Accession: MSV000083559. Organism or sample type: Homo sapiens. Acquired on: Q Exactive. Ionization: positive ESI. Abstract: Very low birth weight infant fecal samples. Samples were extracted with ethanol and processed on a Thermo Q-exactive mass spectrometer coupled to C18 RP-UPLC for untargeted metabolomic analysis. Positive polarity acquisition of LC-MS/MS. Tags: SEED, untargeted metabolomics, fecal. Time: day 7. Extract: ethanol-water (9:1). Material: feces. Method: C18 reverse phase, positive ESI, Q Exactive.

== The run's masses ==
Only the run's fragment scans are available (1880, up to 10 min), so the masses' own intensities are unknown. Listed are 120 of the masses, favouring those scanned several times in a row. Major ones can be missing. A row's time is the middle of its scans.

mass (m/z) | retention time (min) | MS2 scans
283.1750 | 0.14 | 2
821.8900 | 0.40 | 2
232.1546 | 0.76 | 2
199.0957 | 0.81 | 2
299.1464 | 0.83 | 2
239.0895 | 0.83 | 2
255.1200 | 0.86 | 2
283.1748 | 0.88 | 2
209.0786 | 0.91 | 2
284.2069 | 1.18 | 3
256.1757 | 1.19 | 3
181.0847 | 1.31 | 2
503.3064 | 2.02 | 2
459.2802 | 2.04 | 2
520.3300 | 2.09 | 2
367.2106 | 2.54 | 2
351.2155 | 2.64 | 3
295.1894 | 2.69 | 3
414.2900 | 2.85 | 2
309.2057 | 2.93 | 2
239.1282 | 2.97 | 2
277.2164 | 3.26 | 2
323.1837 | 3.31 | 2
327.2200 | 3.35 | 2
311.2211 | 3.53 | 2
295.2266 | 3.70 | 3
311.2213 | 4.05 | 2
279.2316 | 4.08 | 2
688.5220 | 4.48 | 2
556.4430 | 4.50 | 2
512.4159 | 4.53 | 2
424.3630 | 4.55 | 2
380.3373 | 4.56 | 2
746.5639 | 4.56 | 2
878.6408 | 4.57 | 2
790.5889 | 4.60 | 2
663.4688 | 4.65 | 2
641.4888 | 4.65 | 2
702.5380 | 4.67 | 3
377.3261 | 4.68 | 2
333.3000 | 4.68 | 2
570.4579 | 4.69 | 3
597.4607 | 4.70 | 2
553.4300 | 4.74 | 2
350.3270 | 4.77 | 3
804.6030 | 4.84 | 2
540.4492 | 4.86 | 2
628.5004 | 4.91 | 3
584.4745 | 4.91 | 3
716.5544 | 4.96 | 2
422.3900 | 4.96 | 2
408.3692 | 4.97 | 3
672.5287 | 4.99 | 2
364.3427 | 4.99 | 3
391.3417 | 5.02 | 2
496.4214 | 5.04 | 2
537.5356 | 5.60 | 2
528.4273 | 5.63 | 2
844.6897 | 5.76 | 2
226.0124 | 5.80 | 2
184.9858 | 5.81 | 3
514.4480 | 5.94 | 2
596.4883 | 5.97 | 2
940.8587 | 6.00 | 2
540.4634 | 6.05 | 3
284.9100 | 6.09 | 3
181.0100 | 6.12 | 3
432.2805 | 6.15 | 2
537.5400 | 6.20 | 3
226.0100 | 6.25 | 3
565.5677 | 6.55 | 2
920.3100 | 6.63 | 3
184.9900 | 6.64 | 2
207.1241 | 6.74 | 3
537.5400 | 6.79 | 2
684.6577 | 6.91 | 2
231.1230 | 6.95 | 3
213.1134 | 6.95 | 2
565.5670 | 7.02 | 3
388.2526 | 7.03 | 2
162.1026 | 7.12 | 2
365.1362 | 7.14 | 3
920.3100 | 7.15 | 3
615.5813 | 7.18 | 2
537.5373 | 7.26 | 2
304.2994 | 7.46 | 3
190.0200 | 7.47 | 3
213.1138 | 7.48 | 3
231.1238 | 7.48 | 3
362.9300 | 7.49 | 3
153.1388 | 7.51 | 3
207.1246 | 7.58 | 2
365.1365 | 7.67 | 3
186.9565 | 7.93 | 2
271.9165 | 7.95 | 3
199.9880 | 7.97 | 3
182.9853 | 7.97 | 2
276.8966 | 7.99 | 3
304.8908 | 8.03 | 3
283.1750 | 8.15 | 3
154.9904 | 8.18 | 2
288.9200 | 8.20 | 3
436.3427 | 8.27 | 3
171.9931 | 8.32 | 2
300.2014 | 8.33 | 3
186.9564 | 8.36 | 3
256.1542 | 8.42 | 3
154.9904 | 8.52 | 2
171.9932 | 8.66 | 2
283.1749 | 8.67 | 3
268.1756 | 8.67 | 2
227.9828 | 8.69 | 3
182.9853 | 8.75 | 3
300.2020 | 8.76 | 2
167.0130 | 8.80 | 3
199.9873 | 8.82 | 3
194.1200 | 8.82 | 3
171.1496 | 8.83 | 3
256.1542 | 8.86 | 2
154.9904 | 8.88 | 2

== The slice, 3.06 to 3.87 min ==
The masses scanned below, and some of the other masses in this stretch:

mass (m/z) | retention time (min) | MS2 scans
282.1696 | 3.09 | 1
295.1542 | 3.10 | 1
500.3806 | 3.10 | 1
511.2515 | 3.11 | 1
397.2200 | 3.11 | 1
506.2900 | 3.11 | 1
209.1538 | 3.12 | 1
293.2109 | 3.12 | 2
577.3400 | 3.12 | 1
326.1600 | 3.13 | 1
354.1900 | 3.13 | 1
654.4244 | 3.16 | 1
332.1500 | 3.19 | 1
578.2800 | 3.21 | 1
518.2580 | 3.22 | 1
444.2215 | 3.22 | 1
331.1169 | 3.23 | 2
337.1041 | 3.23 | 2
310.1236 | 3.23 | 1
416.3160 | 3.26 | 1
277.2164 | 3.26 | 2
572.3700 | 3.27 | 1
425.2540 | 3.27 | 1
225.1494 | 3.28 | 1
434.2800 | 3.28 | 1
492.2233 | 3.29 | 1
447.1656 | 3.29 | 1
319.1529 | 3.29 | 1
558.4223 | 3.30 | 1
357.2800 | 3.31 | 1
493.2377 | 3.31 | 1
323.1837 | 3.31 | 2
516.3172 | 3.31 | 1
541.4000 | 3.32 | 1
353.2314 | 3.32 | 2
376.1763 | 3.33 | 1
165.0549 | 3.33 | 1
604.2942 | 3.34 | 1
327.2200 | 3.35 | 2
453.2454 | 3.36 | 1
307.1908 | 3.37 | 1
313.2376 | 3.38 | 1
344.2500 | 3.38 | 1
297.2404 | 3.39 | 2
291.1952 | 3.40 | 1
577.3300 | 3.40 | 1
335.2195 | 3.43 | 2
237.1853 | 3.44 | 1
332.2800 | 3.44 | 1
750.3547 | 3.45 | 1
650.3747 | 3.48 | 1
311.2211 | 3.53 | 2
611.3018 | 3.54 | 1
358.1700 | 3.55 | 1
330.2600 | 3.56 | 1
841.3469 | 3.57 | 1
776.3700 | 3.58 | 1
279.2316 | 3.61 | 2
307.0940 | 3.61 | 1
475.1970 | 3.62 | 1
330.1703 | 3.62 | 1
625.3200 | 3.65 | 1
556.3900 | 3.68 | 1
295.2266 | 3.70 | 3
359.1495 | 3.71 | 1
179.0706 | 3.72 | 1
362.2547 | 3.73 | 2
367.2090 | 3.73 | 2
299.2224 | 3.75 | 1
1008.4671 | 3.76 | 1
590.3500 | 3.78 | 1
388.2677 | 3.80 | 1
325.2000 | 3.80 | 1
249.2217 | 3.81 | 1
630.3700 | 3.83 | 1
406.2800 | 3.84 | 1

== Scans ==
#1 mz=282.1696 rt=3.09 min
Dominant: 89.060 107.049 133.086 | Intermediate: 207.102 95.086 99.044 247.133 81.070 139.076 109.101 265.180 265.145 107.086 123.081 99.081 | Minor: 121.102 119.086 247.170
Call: Likely formula C15H20O4 ([M+NH4]+, ion C15H24NO4+). (p = 0.92).
Peak formulas, by exact mass: 265.145: C15H21O4+ | 247.133: C15H19O3+ | 207.102: C12H15O3+ | 139.076: C8H11O2+ | 123.081: C8H11O+ | 121.102: C9H13+ | 119.086: C9H11+ | 109.101: C8H13+ | 107.086: C8H11+ | 107.049: C7H7O+ | 99.081: C6H11O+ | 99.044: C5H7O2+ | 95.086: C7H11+ | 81.070: C6H9+

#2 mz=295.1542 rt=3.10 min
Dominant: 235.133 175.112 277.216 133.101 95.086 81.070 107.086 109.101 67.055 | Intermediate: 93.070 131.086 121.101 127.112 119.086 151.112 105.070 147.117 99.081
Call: Likely formula C16H22O5 ([M+H]+, ion C16H23O5+). A better scan would help confirm this. (p = 0.78).
Peak formulas, by exact mass: 235.133: C14H19O3+ | 175.112: C12H15O+ | 151.112: C10H15O+ | 147.117: C11H15+ | 133.101: C10H13+ | 131.086: C10H11+ | 127.112: C8H15O+ | 121.101: C9H13+ | 119.086: C9H11+ | 109.101: C8H13+ | 107.086: C8H11+ | 105.070: C8H9+ | 99.081: C6H11O+ | 95.086: C7H11+ | 93.070: C7H9+ | 81.070: C6H9+ | 67.055: C5H7+

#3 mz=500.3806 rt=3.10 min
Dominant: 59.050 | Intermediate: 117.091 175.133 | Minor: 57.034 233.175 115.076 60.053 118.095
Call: [M+NH4]+ of C24H50O9, probably PPG (8), CC(O)COC(C)COC(C)COC(C)COC(C)COC(C)COC(C)COC(C)CO. (p = 0.72).
Ranked candidates for C24H50O9 [M+NH4]+: PPG (8), CC(O)COC(C)COC(C)COC(C)COC(C)COC(C)COC(C)COC(C)CO: 0.72 | CC(O)COC(C)COC(C)COC(C)COCC(C)OCC(C)OCC(C)OCC(C)O: 0.06 | other: 0.22
Peak formulas, by exact mass: 233.175: C12H25O4+ | 175.133: C9H19O3+ | 117.091: C6H13O2+ | 59.050: C3H7O+ | 57.034: C3H5O+

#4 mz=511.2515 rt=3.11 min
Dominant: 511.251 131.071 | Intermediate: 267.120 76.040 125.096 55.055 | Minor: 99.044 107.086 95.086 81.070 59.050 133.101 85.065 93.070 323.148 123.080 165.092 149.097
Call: Likely formula C24H40O10 ([M+Na]+, ion C24H40NaO10+). Another ion of the same compound would help confirm this. (p = 0.76).
Peak formulas, by exact mass: 511.251: C24H40NaO10+ (precursor) | 267.120: C12H20NaO5+ | 165.092: C10H13O2+ | 149.097: C10H13O+ | 133.101: C10H13+ | 131.071: C6H11O3+ | 125.096: C8H13O+ | 123.080: C8H11O+ | 107.086: C8H11+ | 99.044: C5H7O2+ | 95.086: C7H11+ | 93.070: C7H9+ | 85.065: C5H9O+ | 81.070: C6H9+ | 59.050: C3H7O+ | 55.055: C4H7+

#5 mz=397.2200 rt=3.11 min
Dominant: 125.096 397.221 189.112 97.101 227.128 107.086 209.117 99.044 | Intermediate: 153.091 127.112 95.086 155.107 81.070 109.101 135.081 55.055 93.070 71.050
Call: Tentative composition C19H34NaO7+. Another ion of the same compound would help confirm this. (p = 0.69).
Peak formulas, by exact mass: 397.221: C19H34NaO7+ (precursor) | 227.128: C12H19O4+ | 209.117: C12H17O3+ | 189.112: C9H17O4+ | 155.107: C9H15O2+ | 153.091: C9H13O2+ | 135.081: C9H11O+ | 127.112: C8H15O+ | 125.096: C8H13O+ | 109.101: C8H13+ | 107.086: C8H11+ | 99.044: C5H7O2+ | 97.101: C7H13+ | 95.086: C7H11+ | 93.070: C7H9+ | 81.070: C6H9+ | 71.050: C4H7O+ | 55.055: C4H7+

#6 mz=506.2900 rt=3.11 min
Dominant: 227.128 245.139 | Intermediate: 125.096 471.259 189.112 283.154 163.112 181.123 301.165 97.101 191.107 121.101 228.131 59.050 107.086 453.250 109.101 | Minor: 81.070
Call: Fragments with one fitting formula: 121.101 C9H13+, 109.101 C8H13+, 107.086 C8H11+, 97.101 C7H13+, 81.070 C6H9+, 59.050 C3H7O+. No confident formula. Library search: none.

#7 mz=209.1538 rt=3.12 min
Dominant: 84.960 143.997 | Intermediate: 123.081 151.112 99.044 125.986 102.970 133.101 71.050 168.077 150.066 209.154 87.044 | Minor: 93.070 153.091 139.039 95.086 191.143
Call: Likely formula C13H20O2 ([M+H]+, ion C13H21O2+). Some main peaks are unassigned, so the spectrum may be mixed.

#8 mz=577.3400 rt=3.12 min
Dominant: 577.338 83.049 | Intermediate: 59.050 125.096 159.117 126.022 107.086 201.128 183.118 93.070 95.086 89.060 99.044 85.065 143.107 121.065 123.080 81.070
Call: Fragments with one fitting formula: 159.117 C12H15+, 107.086 C8H11+, 95.086 C7H11+, 93.070 C7H9+, 89.060 C4H9O2+, 81.070 C6H9+, 59.050 C3H7O+. Possible markers: 89.060 (polyethylene glycol unit). No confident formula. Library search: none.

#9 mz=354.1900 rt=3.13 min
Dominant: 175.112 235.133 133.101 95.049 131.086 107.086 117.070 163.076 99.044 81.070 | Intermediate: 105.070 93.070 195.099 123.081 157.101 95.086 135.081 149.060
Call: Tentative composition C18H28NO6+. A better scan would help confirm this. (p = 0.87).
Peak formulas, by exact mass: 235.133: C14H19O3+ | 175.112: C12H15O+ | 163.076: C10H11O2+ | 157.101: C12H13+ | 149.060: C9H9O2+ | 135.081: C9H11O+ | 133.101: C10H13+ | 131.086: C10H11+ | 123.081: C8H11O+ | 117.070: C9H9+ | 107.086: C8H11+ | 105.070: C8H9+ | 99.044: C5H7O2+ | 95.086: C7H11+ | 95.049: C6H7O+ | 93.070: C7H9+ | 81.070: C6H9+

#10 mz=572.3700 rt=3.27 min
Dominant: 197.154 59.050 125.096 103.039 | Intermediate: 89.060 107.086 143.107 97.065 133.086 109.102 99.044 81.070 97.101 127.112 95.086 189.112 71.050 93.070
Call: Fragments with one fitting formula: 109.102 C8H13+, 107.086 C8H11+, 103.039 C4H7O3+, 97.101 C7H13+, 95.086 C7H11+, 93.070 C7H9+, 89.060 C4H9O2+, 81.070 C6H9+, 59.050 C3H7O+. Possible markers: 89.060 (polyethylene glycol unit). Candidate ion formulas, none certain: C30H55NO7P+, score 0.36; C28H56NNaO7P+, score 0.09. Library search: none.

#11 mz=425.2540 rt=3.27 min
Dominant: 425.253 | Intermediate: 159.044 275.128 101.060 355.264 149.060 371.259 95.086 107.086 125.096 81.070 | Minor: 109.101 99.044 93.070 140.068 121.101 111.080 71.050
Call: Tentative composition C21H38NaO7+. A better scan would help confirm this. (p = 0.54).
Peak formulas, by exact mass: 425.253: C21H38NaO7+ (precursor) | 159.044: C10H7O2+ | 149.060: C9H9O2+ | 125.096: C8H13O+ | 121.101: C9H13+ | 111.080: C7H11O+ | 109.101: C8H13+ | 107.086: C8H11+ | 101.060: C5H9O2+ | 99.044: C5H7O2+ | 95.086: C7H11+ | 93.070: C7H9+ | 81.070: C6H9+ | 71.050: C4H7O+

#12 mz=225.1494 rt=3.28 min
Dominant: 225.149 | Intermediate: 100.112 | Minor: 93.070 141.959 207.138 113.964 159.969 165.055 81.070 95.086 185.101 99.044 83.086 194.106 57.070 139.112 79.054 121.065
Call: Tentative composition C13H21O3+. (p = 0.80).
Peak formulas, by exact mass: 225.149: C13H21O3+ (precursor) | 207.138: C13H19O2+ | 139.112: C9H15O+ | 121.065: C8H9O+ | 99.044: C5H7O2+ | 95.086: C7H11+ | 93.070: C7H9+ | 83.086: C6H11+ | 81.070: C6H9+ | 79.054: C6H7+ | 57.070: C4H9+

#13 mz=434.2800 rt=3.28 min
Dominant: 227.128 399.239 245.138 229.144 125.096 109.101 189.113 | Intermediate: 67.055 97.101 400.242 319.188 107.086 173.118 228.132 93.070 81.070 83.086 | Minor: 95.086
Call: Fragments with one fitting formula: 109.101 C8H13+, 107.086 C8H11+, 97.101 C7H13+, 95.086 C7H11+, 93.070 C7H9+, 83.086 C6H11+, 81.070 C6H9+, 67.055 C5H7+. No confident formula. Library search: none.

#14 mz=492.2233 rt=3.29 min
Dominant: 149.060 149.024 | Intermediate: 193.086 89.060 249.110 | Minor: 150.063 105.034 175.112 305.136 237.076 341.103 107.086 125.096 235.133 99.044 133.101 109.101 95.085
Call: Likely formula C25H30O9 ([M+NH4]+, ion C25H34NO9+). (p = 0.81).
Peak formulas, by exact mass: 237.076: C12H13O5+ | 235.133: C14H19O3+ | 193.086: C11H13O3+ | 175.112: C12H15O+ | 149.060: C9H9O2+ | 149.024: C8H5O3+ | 125.096: C8H13O+ | 107.086: C8H11+ | 105.034: C7H5O+ | 99.044: C5H7O2+ | 89.060: C4H9O2+

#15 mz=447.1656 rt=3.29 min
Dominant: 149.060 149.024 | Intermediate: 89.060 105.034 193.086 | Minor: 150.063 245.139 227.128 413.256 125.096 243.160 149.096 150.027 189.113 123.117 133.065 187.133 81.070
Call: Tentative composition C23H27O9+. (p = 0.60).
Peak formulas, by exact mass: 245.139: C12H21O5+ | 227.128: C12H19O4+ | 193.086: C11H13O3+ | 149.060: C9H9O2+ | 149.024: C8H5O3+ | 105.034: C7H5O+ | 89.060: C4H9O2+

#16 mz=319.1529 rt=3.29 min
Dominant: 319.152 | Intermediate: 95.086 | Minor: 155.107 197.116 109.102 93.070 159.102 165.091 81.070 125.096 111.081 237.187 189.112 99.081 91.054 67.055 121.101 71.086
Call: Fragments with one fitting formula: 121.101 C9H13+, 109.102 C8H13+, 95.086 C7H11+, 93.070 C7H9+, 91.054 C7H7+, 81.070 C6H9+, 71.086 C5H11+, 67.055 C5H7+. Possible markers: 91.054 (benzyl or tropylium). No confident formula. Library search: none.

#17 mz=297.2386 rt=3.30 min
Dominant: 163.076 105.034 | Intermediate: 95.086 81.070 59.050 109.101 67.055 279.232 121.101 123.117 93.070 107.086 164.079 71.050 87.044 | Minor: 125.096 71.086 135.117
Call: Fragments with one fitting formula: 95.086 C7H11+, 93.070 C7H9+, 87.044 C4H7O2+, 81.070 C6H9+, 71.086 C5H11+, 71.050 C4H7O+, 67.055 C5H7+, 59.050 C3H7O+. No confident formula. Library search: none.

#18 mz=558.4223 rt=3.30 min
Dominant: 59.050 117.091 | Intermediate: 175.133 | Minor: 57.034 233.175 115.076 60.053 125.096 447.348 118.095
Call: PPG (9), CC(O)COC(C)COC(C)COC(C)COC(C)COC(C)COC(C)COC(C)COC(C)CO; C27H56O10, [M+NH4]+. No standard was run. (p = 0.97). Likely class: Organooxygen compounds.
Ranked candidates for C27H56O10 [M+NH4]+: PPG (9), CC(O)COC(C)COC(C)COC(C)COC(C)COC(C)COC(C)COC(C)COC(C)CO: 0.97 | other: 0.03
Peak formulas, by exact mass: 233.175: C12H25O4+ | 175.133: C9H19O3+ | 117.091: C6H13O2+ | 59.050: C3H7O+ | 57.034: C3H5O+

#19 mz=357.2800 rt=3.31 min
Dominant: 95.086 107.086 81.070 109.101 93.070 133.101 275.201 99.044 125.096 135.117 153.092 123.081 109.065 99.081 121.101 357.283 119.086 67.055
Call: Tentative composition C24H37O2+. (p = 0.77).
Peak formulas, by exact mass: 357.283: C24H37O2+ (precursor) | 275.201: C18H27O2+ | 153.092: C9H13O2+ | 135.117: C10H15+ | 133.101: C10H13+ | 125.096: C8H13O+ | 123.081: C8H11O+ | 121.101: C9H13+ | 119.086: C9H11+ | 109.101: C8H13+ | 109.065: C7H9O+ | 107.086: C8H11+ | 99.081: C6H11O+ | 99.044: C5H7O2+ | 95.086: C7H11+ | 93.070: C7H9+ | 81.070: C6H9+ | 67.055: C5H7+

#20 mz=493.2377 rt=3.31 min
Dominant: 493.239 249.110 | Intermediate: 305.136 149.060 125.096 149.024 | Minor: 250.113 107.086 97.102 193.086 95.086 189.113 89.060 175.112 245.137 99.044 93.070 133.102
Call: Tentative composition C24H38NaO9+. A better scan would help confirm this. (p = 0.68).
Peak formulas, by exact mass: 493.239: C24H38NaO9+ (precursor) | 305.136: C15H22NaO5+ | 249.110: C12H18NaO4+ | 193.086: C11H13O3+ | 189.113: C9H17O4+ | 175.112: C12H15O+ | 149.060: C9H9O2+ | 149.024: C8H5O3+ | 133.102: C10H13+ | 125.096: C8H13O+ | 107.086: C8H11+ | 99.044: C5H7O2+ | 97.102: C7H13+ | 95.086: C7H11+ | 93.070: C7H9+ | 89.060: C4H9O2+

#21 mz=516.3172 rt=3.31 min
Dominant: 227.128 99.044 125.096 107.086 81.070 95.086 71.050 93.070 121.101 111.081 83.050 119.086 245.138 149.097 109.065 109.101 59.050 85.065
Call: Tentative composition C26H46NO9+. (p = 0.51).
Ranked candidates for C26H42O9 [M+NH4]+: Pseudomonic acid D, CC(=CC(=O)OCCCCC=CCCC(=O)O)CC1OCC(CC2OC2C(C)C(C)O)C(O)C1O: 0.43 | other: 0.57
Peak formulas, by exact mass: 245.138: C12H21O5+ | 227.128: C12H19O4+ | 149.097: C10H13O+ | 125.096: C8H13O+ | 121.101: C9H13+ | 119.086: C9H11+ | 111.081: C7H11O+ | 109.101: C8H13+ | 109.065: C7H9O+ | 107.086: C8H11+ | 99.044: C5H7O2+ | 95.086: C7H11+ | 93.070: C7H9+ | 85.065: C5H9O+ | 83.050: C5H7O+ | 81.070: C6H9+ | 71.050: C4H7O+ | 59.050: C3H7O+

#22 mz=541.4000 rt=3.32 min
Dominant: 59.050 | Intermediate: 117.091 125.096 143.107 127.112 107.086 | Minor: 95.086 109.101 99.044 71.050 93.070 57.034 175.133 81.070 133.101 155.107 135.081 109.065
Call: Elutes with scan 18, and together they fit one molecule, C27H56O10, as [M+NH4]+ there and [M+H]+ here. Without that clue: Fragments with one fitting formula: 133.101 C10H13+, 109.101 C8H13+, 109.065 C7H9O+, 107.086 C8H11+, 95.086 C7H11+, 93.070 C7H9+, 81.070 C6H9+, 71.050 C4H7O+, 59.050 C3H7O+, 57.034 C3H5O+. Candidate ion formulas, none certain: C33H53N2O4+, score 0.27; C31H58O5P+, score 0.09. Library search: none.

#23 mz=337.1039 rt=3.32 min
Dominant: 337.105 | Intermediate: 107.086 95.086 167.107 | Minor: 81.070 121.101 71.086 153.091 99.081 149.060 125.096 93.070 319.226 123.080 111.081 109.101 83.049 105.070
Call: Tentative composition C18H18NaO5+. (p = 0.59).
Peak formulas, by exact mass: 337.105: C18H18NaO5+ (precursor) | 167.107: C10H15O2+ | 153.091: C9H13O2+ | 149.060: C9H9O2+ | 125.096: C8H13O+ | 123.080: C8H11O+ | 121.101: C9H13+ | 111.081: C7H11O+ | 109.101: C8H13+ | 107.086: C8H11+ | 105.070: C8H9+ | 99.081: C6H11O+ | 95.086: C7H11+ | 93.070: C7H9+ | 83.049: C5H7O+ | 81.070: C6H9+ | 71.086: C5H11+

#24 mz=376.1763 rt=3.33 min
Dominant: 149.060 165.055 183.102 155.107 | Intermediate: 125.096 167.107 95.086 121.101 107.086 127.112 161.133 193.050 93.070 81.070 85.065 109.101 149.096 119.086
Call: Tentative composition C20H26NO6+. A better scan would help confirm this. (p = 0.79).
Peak formulas, by exact mass: 193.050: C10H9O4+ | 183.102: C10H15O3+ | 167.107: C10H15O2+ | 165.055: C9H9O3+ | 161.133: C12H17+ | 155.107: C9H15O2+ | 149.096: C10H13O+ | 149.060: C9H9O2+ | 127.112: C8H15O+ | 125.096: C8H13O+ | 121.101: C9H13+ | 119.086: C9H11+ | 109.101: C8H13+ | 107.086: C8H11+ | 95.086: C7H11+ | 93.070: C7H9+ | 85.065: C5H9O+ | 81.070: C6H9+

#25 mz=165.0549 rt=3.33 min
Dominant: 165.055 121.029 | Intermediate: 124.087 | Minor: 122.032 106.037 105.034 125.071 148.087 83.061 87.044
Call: Tentative composition C9H9O3+. (p = 0.67).
Peak formulas, by exact mass: 165.055: C9H9O3+ (precursor) | 121.029: C7H5O2+ | 105.034: C7H5O+

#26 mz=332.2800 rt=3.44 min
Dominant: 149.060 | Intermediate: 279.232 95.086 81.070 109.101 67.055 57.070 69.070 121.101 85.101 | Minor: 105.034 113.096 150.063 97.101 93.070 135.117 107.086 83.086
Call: Likely formula C18H34O4 ([M+NH4]+, ion C18H38NO4+). (p = 0.96).
Peak formulas, by exact mass: 279.232: C18H31O2+ | 135.117: C10H15+ | 121.101: C9H13+ | 113.096: C7H13O+ | 109.101: C8H13+ | 107.086: C8H11+ | 105.034: C7H5O+ | 97.101: C7H13+ | 95.086: C7H11+ | 93.070: C7H9+ | 85.101: C6H13+ | 83.086: C6H11+ | 81.070: C6H9+ | 69.070: C5H9+ | 67.055: C5H7+ | 57.070: C4H9+

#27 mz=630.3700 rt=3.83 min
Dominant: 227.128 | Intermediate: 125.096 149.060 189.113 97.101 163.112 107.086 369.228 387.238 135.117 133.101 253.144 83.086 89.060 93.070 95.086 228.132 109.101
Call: Fragments with one fitting formula: 135.117 C10H15+, 133.101 C10H13+, 109.101 C8H13+, 107.086 C8H11+, 97.101 C7H13+, 95.086 C7H11+, 93.070 C7H9+, 89.060 C4H9O2+, 83.086 C6H11+. No confident formula. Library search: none.

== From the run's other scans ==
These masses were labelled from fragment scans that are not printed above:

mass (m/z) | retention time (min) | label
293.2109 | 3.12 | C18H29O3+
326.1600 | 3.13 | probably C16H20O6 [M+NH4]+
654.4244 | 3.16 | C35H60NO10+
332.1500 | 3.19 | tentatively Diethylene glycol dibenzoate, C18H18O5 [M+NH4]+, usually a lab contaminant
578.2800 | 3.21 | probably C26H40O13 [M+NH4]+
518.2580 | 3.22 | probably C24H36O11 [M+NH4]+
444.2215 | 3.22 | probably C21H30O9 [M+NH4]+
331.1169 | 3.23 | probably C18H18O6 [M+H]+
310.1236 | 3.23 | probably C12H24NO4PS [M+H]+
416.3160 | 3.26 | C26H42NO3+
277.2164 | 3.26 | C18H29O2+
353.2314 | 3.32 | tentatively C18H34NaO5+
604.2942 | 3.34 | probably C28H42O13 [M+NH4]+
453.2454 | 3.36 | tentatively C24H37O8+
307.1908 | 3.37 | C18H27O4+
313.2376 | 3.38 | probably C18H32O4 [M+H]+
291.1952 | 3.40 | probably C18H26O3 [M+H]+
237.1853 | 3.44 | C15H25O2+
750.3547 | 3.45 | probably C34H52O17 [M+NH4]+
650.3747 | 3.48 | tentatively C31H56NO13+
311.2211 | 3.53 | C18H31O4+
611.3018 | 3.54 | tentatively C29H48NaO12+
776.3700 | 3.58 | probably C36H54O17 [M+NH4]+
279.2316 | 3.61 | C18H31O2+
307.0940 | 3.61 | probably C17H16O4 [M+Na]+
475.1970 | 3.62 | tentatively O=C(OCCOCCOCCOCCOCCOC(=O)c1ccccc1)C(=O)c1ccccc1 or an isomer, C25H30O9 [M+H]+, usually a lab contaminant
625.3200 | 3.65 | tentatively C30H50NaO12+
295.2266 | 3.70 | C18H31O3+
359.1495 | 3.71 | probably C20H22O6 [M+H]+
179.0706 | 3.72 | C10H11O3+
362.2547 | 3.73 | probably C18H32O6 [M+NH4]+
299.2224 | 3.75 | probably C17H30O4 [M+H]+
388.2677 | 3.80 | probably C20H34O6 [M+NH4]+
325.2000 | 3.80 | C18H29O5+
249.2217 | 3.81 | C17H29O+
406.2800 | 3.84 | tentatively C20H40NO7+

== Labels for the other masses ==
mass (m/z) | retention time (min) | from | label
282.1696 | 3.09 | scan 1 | probably C15H20O4 [M+NH4]+
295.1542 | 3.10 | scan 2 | probably C16H22O5 [M+H]+
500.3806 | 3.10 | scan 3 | likely PPG (8), C24H50O9 [M+NH4]+, usually a lab contaminant
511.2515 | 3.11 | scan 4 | probably C24H40O10 [M+Na]+
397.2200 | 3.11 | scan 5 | tentatively C19H34NaO7+
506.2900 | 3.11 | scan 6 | unknown
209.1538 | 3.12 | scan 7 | probably C13H20O2 [M+H]+ (the spectrum may be mixed)
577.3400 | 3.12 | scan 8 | unknown
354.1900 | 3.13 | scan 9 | tentatively C18H28NO6+
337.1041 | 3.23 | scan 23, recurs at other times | tentatively C18H18NaO5+ (perhaps background, or a peak's tail)
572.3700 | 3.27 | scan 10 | unknown
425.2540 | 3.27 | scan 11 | tentatively C21H38NaO7+
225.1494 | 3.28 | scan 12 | tentatively C13H21O3+
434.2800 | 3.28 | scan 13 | unknown
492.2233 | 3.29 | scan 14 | probably C25H30O9 [M+NH4]+
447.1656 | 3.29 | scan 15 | tentatively C23H27O9+
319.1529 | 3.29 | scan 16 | unknown
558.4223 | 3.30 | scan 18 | PPG (9), C27H56O10 [M+NH4]+, usually a lab contaminant
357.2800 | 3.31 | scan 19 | tentatively C24H37O2+
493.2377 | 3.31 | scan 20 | tentatively C24H38NaO9+
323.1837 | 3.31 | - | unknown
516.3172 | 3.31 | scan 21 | tentatively C26H46NO9+
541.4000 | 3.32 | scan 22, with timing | probably [M+H]+ of the molecule that gives 558.4223 (PPG (9)), usually a lab contaminant
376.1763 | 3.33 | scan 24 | tentatively C20H26NO6+
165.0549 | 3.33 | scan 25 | tentatively C9H9O3+
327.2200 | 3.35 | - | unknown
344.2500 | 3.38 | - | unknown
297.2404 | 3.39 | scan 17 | unknown
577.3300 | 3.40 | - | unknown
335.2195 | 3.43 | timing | probably [M+Na]+ of the molecule that gives 313.2376 (C18H32O4)
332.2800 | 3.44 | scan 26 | probably C18H34O4 [M+NH4]+
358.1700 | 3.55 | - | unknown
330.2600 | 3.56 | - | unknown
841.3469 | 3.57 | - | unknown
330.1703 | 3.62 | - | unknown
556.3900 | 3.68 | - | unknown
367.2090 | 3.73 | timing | probably [M+Na]+ of the molecule that gives 362.2547 (C18H32O6)
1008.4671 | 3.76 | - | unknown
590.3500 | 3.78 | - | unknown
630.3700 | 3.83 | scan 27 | unknown

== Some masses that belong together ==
- At 3.30 min, 2 masses probably come from one molecule, PPG (9) (C27H56O10), usually a lab contaminant: 558.4223 [M+NH4]+ and 541.4000 [M+H]+.
- At 3.38 min, 2 masses probably come from one molecule, C18H32O4: 313.2376 [M+H]+ and 335.2195 [M+Na]+.
- At 3.73 min, 2 masses probably come from one molecule, C18H32O6: 362.2547 [M+NH4]+ and 367.2090 [M+Na]+.